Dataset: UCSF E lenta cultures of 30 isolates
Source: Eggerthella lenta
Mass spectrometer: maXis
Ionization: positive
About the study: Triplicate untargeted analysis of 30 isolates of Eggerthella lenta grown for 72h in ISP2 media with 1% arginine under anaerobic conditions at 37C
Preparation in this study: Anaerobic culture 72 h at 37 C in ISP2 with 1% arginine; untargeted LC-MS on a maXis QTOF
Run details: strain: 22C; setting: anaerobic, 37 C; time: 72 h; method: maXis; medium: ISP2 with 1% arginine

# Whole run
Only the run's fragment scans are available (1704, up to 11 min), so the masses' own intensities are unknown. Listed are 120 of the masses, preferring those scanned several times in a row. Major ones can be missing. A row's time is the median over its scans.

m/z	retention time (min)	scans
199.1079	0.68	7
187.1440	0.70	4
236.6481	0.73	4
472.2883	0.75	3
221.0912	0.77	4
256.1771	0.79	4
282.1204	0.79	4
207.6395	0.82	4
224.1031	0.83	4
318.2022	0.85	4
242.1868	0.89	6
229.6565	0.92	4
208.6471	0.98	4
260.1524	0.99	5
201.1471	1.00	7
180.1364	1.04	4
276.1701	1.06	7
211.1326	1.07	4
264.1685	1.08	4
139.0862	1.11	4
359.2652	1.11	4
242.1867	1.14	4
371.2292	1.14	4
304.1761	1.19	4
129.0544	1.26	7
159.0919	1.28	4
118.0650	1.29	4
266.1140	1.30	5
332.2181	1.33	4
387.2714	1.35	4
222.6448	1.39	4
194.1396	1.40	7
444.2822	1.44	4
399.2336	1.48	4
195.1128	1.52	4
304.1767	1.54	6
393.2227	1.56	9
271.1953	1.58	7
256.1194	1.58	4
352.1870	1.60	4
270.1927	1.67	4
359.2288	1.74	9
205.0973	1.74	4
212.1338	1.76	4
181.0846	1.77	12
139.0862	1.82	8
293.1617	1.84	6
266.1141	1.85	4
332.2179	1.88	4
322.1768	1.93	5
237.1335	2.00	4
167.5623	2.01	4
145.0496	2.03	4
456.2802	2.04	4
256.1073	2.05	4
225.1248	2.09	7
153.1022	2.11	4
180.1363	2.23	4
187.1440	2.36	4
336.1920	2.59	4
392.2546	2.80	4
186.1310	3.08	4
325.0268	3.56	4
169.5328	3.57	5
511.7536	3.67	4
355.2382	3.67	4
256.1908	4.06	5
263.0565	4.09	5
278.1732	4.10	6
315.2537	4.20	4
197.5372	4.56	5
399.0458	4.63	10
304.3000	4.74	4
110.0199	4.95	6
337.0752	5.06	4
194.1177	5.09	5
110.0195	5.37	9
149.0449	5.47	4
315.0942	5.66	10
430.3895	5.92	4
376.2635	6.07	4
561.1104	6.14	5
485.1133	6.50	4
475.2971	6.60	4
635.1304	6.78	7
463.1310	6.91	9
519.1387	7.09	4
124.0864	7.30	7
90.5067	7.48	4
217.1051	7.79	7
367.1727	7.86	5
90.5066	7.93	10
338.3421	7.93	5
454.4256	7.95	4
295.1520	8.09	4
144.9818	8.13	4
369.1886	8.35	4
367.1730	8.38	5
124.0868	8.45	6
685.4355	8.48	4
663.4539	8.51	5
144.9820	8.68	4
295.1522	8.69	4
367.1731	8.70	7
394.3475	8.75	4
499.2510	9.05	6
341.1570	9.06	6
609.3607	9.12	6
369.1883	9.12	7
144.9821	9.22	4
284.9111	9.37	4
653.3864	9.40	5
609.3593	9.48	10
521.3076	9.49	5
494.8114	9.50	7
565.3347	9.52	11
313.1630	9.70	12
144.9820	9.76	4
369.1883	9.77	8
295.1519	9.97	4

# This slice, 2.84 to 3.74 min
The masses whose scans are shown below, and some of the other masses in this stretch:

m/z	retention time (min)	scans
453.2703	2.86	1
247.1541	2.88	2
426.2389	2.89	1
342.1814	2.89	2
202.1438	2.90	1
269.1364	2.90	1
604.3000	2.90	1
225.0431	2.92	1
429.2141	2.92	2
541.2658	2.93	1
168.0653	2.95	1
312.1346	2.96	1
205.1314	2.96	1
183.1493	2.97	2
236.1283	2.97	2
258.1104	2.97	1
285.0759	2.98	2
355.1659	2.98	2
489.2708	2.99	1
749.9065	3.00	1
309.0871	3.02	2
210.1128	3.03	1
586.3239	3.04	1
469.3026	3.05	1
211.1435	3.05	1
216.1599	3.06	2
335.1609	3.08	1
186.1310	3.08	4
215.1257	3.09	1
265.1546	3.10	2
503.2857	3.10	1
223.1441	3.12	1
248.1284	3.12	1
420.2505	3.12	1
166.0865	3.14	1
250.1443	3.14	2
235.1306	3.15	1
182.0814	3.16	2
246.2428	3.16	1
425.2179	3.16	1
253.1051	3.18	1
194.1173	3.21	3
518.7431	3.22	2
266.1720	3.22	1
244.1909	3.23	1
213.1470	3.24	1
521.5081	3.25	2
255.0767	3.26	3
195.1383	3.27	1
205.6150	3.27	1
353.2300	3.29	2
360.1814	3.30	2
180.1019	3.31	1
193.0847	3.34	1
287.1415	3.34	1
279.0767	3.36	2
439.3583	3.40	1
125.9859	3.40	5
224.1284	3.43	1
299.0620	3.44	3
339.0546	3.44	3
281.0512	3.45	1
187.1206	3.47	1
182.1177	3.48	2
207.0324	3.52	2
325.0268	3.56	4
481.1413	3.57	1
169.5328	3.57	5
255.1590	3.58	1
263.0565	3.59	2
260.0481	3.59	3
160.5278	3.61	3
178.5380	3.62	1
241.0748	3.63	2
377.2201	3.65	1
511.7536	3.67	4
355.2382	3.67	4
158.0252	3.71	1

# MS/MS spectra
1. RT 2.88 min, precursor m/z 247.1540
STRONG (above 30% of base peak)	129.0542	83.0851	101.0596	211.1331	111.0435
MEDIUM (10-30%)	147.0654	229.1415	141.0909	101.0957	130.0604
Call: Ion C12H23O5+, likely [M+H]+ of C12H22O5; structure open.
Fragment ions: 83.0851 = C6H11+; 101.0596 = C5H9O2+; 101.0957 = C6H13O+; 111.0435 = C6H7O2+; 129.0542 = C6H9O3+; 141.0909 = C8H13O2+; 147.0654 = C6H11O4+; 211.1331 = C12H19O3+
Structure candidates for C12H22O5 [M+H]+, most likely first: 6-(6-hydroxyhexoxy)-6-oxohexanoic acid, O=C(O)CCCCC(=O)OCCCCCCO (in silico) 0.06; 6-(3-hydroxyhexoxy)-6-oxohexanoic acid, CCCC(O)CCOC(=O)CCCCC(=O)O 0.06; 6-(4-hydroxyhexoxy)-6-oxohexanoic acid, CCC(O)CCCOC(=O)CCCCC(=O)O 0.04; 6-(2-hydroxyhexoxy)-6-oxohexanoic acid, CCCCC(O)COC(=O)CCCCC(=O)O 0.04; something else 0.80

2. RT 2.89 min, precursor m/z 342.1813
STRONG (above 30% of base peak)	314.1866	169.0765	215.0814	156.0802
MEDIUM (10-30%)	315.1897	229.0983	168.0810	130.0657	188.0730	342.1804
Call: Ion C19H24N3O3+, likely [M+H]+ of C19H23N3O3; structure open.
Fragment ions: 130.0657 = C9H8N+; 156.0802 = C11H10N+; 168.0810 = C12H10N+; 169.0765 = C11H9N2+; 215.0814 = C12H11N2O2+; 229.0983 = C13H13N2O2+; 314.1866 = C18H24N3O2+; 342.1804 = precursor

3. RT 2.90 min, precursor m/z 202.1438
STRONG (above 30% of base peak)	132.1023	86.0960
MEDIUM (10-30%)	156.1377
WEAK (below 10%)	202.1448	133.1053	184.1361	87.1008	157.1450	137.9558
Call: Ion C10H20NO3+, likely [M+H]+ of C10H19NO3; structure open. Class: Carboxylic acids and derivatives.
Fragment ions: 86.0960 = C5H12N+; 132.1023 = C6H14NO2+; 156.1377 = C9H18NO+; 202.1448 = precursor
Structure candidates for C10H19NO3 [M+H]+, most likely first: 3-methyl-2-(2-methylpropanoylamino)pentanoic acid, CCC(C)C(NC(=O)C(C)C)C(=O)O 0.06; C4:0 N-Acyl Leucine, CCCC(=O)NC(CC(C)C)C(=O)O 0.04; something else 0.90

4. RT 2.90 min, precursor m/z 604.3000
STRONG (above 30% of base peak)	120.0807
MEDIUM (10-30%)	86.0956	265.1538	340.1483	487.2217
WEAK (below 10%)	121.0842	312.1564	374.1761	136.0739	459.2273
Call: Ion C29H42N5O9+, likely [M+H]+ of C29H41N5O9; structure open.
Fragment ions: 86.0956 = C5H12N+; 120.0807 = C8H10N+; 265.1538 = C14H21N2O3+; 340.1483 = C15H22N3O6+; 459.2273 = C28H31N2O4+

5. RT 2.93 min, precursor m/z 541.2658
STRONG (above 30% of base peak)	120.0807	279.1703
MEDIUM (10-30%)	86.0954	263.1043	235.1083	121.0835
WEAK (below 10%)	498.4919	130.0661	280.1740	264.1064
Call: Ion C28H37N4O7+, likely [M+H]+ of C28H36N4O7; structure open. Class: Polypeptides.
Fragment ions: 86.0954 = C5H12N+; 120.0807 = C8H10N+; 235.1083 = C12H15N2O3+; 263.1043 = C16H13N3O+•; 279.1703 = C15H23N2O3+

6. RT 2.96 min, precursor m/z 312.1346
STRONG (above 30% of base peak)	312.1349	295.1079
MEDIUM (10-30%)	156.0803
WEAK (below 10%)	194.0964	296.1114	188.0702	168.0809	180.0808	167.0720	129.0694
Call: Ion formula C17H18N3O3+; adduct and structure open.
Fragment ions: 129.0694 = C10H9+; 156.0803 = C11H10N+; 167.0720 = C12H9N+•; 168.0809 = C12H10N+; 180.0808 = C13H10N+; 188.0702 = C11H10NO2+; 194.0964 = C14H12N+; 295.1079 = C17H15N2O3+; 312.1349 = precursor

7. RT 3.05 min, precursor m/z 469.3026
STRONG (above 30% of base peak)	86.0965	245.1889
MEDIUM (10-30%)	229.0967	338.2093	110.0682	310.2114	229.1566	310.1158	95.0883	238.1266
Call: Small ions: 86.0965 C5H12N+. Often a marker: 86.0965 (leucine or isoleucine immonium); isomers are possible.

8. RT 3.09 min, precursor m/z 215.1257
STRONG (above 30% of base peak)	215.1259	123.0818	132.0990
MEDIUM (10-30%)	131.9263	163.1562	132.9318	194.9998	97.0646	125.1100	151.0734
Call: Unassigned.

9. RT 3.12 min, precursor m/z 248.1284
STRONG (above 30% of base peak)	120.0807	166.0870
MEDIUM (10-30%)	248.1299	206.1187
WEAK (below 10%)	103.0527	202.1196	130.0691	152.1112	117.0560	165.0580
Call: Ion C14H18NO3+, likely [M+H]+ of C14H17NO3; structure open. Class: Carboxylic acids and derivatives.
Fragment ions: 120.0807 = C8H10N+; 166.0870 = C9H12NO2+; 206.1187 = C12H16NO2+; 248.1299 = precursor

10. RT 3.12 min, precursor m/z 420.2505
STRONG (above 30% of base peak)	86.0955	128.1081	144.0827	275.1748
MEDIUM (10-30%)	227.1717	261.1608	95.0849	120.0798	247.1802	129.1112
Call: Best ion formula, uncertain: C22H34N3O5+.
Fragment ions: 86.0955 = C5H12N+; 95.0849 = C7H11+; 120.0798 = C8H10N+; 247.1802 = C15H23N2O+; 261.1608 = C15H21N2O2+; 275.1748 = C16H23N2O2+

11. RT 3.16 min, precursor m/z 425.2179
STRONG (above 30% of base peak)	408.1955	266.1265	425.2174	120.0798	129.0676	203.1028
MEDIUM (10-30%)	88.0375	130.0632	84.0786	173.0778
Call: No annotation.

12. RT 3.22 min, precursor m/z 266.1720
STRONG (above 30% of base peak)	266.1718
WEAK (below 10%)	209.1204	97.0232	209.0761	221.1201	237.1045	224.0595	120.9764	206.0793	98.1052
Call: Best ion formula, uncertain: C13H25NNaO3+. Another ion of the same compound would help confirm this.

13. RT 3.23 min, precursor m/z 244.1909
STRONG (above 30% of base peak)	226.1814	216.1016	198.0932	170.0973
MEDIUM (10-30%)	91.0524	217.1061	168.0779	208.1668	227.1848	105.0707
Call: Ion C13H26NO3+, likely [M+H]+ of C13H25NO3; structure open. Much of the strong signal is not assigned to this ion.

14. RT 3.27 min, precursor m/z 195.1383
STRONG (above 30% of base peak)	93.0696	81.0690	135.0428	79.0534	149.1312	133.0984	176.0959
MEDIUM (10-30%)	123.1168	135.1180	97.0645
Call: Precursor loses CH2O2 to 149.1312. Small ions: 123.1168 C9H15+, 93.0696 C7H9+, 79.0534 C6H7+.

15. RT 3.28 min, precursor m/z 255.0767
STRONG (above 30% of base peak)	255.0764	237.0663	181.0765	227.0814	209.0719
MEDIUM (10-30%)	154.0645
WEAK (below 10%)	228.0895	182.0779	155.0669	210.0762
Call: Ion C14H11N2O3+, likely [M+H]+ of C14H10N2O3; structure open.
Fragment ions: 154.0645 = C11H8N+; 181.0765 = C12H9N2+; 209.0719 = C13H9N2O+; 227.0814 = C13H11N2O2+; 237.0663 = C14H9N2O2+; 255.0764 = precursor
Structure candidates for C14H10N2O3 [M+H]+, most likely first: 9H-Pyrido(3,4-b)indole-3-carboxylic acid, 1-acetyl-, CC(=O)c1nc(C(=O)O)cc2c1[nH]c1ccccc12 0.15; O=C(O)c1cc2c([nH]c3ccccc32)c(C=CO)n1 (in silico) 0.10; something else 0.75

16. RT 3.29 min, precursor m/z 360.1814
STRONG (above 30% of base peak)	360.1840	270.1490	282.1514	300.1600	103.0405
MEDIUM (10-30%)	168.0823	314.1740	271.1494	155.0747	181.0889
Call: Precursor loses CH2O2 to 314.1740, C2H4O2 to 300.1600.

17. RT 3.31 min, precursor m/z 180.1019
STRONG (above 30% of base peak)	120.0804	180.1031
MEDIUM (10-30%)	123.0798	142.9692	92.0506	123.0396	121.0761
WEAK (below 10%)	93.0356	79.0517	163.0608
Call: Ion C10H14NO2+, likely [M+H]+ of C10H13NO2; structure open.
Fragment ions: 120.0804 = C8H10N+; 123.0798 = C8H11O+; 180.1031 = precursor

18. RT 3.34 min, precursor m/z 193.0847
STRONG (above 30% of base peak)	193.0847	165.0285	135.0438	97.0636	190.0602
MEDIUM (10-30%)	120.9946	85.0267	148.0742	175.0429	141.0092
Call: Best ion formula, uncertain: C9H14NaO3+. A better scan would help confirm this. Much of the strong signal is not assigned to this ion.

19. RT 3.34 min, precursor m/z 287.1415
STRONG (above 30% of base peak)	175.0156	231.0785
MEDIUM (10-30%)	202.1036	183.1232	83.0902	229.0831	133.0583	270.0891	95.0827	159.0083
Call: Precursor loses C4H8 to 231.0785.

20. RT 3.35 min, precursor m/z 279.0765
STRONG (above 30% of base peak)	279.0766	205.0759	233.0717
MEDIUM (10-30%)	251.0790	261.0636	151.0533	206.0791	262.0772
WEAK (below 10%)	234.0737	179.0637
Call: Ion C16H11N2O3+, likely [M+H]+ of C16H10N2O3; structure open. A better scan would help confirm this.
Fragment ions: 151.0533 = C12H7+; 205.0759 = C14H9N2+; 233.0717 = C15H9N2O+; 279.0766 = precursor

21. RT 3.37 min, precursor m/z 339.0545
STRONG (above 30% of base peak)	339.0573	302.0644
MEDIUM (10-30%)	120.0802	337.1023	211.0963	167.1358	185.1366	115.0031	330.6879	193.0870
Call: Small ions: 120.0802 C8H10N+, 115.0031 C4H3O4+. Often a marker: 120.0802 (phenylalanine immonium); isomers are possible.

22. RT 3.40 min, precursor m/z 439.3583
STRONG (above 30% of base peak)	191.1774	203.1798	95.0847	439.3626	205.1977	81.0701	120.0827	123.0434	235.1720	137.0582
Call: Small ions: 95.0847 C7H11+, 81.0701 C6H9+.

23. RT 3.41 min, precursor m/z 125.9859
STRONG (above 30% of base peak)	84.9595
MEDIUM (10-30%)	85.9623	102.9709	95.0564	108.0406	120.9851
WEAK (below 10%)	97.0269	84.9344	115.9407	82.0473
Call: Probably not a sample metabolite as such: calcium adduct ion, CaC3H4NO2+.

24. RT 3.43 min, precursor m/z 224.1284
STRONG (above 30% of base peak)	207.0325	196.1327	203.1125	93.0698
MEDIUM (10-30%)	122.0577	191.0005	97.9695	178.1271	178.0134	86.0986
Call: Best ion formula, uncertain: C12H18NO3+. Much of the strong signal is not assigned to this ion.

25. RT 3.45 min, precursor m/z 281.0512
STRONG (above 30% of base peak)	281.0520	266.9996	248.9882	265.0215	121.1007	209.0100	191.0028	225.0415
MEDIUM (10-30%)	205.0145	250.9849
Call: Not annotated.

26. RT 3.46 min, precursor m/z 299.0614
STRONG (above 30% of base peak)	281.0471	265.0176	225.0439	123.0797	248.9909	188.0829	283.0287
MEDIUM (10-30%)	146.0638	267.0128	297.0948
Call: Unassigned.

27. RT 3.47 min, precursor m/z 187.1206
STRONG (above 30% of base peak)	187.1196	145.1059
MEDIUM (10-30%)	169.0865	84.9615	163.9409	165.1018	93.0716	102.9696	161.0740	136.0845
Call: Best ion formula, uncertain: C10H16N2Na+. Another ion of the same compound would help confirm this. Much of the strong signal is not assigned to this ion.

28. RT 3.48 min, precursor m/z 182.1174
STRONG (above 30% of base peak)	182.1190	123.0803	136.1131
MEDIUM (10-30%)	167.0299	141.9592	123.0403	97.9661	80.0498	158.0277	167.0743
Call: Small ions: 80.0498 C5H6N+.

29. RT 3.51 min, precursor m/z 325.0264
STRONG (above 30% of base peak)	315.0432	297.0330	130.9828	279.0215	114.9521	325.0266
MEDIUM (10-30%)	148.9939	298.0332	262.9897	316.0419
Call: Probably not a sample metabolite as such: calcium adduct ion, CaC9H17O8S+.

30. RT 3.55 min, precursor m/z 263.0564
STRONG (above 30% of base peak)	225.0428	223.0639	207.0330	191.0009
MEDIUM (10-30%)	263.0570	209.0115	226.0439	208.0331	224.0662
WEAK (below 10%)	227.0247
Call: Reads as siloxane background ion.

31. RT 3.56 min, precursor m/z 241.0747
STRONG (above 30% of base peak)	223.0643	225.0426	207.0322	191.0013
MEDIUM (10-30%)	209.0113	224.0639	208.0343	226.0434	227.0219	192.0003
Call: Reads as siloxane background ion.

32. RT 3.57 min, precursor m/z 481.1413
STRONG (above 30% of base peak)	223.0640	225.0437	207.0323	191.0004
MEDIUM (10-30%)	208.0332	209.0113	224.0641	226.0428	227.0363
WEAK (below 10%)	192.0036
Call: Reads as siloxane background ion.

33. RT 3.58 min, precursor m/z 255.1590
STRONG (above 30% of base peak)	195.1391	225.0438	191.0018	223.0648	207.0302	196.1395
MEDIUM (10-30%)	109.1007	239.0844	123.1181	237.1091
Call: Best ion formula, uncertain: C14H23O4+. A better scan would help confirm this. Much of the strong signal is not assigned to this ion.

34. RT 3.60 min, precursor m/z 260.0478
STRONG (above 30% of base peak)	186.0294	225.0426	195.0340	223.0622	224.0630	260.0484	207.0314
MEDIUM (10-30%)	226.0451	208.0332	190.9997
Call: Reads as metal adduct ion.

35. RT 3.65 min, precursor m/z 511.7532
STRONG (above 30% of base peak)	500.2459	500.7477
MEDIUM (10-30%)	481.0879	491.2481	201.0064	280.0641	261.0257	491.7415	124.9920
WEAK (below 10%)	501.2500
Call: Unknown.

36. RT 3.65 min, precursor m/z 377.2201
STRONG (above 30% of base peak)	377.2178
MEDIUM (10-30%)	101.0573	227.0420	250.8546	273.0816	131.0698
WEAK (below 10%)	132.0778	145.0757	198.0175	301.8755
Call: Best ion formula, uncertain: C22H30N2NaO2+. Another ion of the same compound would help confirm this.

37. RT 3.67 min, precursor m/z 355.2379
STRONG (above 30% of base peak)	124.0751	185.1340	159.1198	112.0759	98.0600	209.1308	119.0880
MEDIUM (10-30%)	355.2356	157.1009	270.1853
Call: Best ion formula, uncertain: C22H31N2O2+.
Fragment ions: 98.0600 = C5H8NO+; 112.0759 = C6H10NO+; 124.0751 = C7H10NO+; 157.1009 = C12H13+; 270.1853 = C18H24NO+; 355.2356 = precursor

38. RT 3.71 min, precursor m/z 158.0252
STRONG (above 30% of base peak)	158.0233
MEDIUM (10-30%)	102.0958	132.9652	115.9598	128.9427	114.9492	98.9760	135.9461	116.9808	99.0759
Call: Reads as inorganic or metal-containing ion.

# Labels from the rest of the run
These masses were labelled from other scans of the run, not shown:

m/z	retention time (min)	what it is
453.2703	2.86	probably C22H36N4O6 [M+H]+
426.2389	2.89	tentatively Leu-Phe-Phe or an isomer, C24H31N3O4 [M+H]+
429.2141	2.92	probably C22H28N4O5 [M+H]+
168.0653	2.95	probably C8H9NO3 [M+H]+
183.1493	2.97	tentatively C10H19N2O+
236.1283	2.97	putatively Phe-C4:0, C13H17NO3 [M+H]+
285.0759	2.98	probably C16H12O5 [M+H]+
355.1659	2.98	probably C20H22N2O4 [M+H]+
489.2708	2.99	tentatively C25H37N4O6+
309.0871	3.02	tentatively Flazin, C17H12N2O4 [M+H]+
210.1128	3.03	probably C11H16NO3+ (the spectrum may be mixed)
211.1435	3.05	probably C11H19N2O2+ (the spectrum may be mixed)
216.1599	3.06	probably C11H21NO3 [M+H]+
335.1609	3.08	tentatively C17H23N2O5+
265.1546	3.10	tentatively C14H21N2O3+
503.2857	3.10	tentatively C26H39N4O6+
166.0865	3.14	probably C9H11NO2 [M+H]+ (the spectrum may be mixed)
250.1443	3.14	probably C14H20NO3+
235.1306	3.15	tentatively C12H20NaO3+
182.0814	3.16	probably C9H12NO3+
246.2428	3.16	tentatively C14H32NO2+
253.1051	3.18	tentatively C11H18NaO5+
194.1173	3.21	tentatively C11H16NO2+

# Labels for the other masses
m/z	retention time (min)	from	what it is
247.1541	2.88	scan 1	probably C12H22O5 [M+H]+
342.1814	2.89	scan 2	probably C19H23N3O3 [M+H]+
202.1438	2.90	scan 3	probably C10H19NO3 [M+H]+
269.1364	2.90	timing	probably [M+Na]+ of the molecule that gives 247.1541 (C12H22O5)
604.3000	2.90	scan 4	probably C29H41N5O9 [M+H]+
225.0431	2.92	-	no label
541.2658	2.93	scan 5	probably C28H36N4O7 [M+H]+
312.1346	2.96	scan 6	C17H18N3O3+
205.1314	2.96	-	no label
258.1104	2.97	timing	probably [M+Na]+ of the molecule that gives 236.1283 (putatively Phe-C4:0)
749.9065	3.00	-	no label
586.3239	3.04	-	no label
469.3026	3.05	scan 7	no label
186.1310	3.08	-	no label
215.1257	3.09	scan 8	no label
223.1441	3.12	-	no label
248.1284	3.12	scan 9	probably C14H17NO3 [M+H]+
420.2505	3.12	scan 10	tentatively C22H34N3O5+
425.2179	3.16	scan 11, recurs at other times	no label (perhaps background, or a peak's tail)
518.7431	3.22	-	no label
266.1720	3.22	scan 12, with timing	probably [M+Na]+ of the molecule that gives 244.1909 (C13H25NO3)
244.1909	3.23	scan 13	probably C13H25NO3 [M+H]+ (the spectrum may be mixed)
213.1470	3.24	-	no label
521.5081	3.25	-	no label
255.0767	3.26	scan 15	probably C14H10N2O3 [M+H]+
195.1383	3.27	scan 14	no label
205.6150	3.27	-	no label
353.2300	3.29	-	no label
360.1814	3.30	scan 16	no label
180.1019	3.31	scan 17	probably C10H13NO2 [M+H]+
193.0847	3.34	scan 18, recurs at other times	tentatively C9H14NaO3+ (the spectrum may be mixed) (perhaps background, or a peak's tail)
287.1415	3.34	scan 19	no label
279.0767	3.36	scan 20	probably C16H10N2O3 [M+H]+
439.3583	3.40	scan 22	no label
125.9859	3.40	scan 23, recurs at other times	probably a calcium adduct ion (perhaps background, or a peak's tail)
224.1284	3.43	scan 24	tentatively C12H18NO3+ (the spectrum may be mixed)
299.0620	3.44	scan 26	no label
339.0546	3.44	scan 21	no label
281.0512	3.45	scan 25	no label
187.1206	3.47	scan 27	tentatively C10H16N2Na+ (the spectrum may be mixed)
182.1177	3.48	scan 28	no label
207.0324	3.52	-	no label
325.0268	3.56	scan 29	probably a calcium adduct ion
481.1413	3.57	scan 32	probably a siloxane background ion
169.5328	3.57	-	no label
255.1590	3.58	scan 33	tentatively C14H23O4+ (the spectrum may be mixed)
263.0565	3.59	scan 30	probably a siloxane background ion
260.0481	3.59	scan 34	probably a metal adduct ion
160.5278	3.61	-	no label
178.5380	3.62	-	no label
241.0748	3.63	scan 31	probably a siloxane background ion
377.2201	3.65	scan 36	tentatively C22H30N2NaO2+
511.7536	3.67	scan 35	no label
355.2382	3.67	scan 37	tentatively C22H31N2O2+
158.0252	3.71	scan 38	probably an inorganic or metal-containing ion

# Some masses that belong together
- At 2.88 min, 2 masses probably come from one molecule, C12H22O5: 247.1541 [M+H]+ and 269.1364 [M+Na]+.
- At 2.97 min, 2 masses probably come from one molecule, putatively Phe-C4:0 (C13H17NO3): 236.1283 [M+H]+ and 258.1104 [M+Na]+.
- At 3.23 min, 2 masses probably come from one molecule, C13H25NO3: 244.1909 [M+H]+ and 266.1720 [M+Na]+.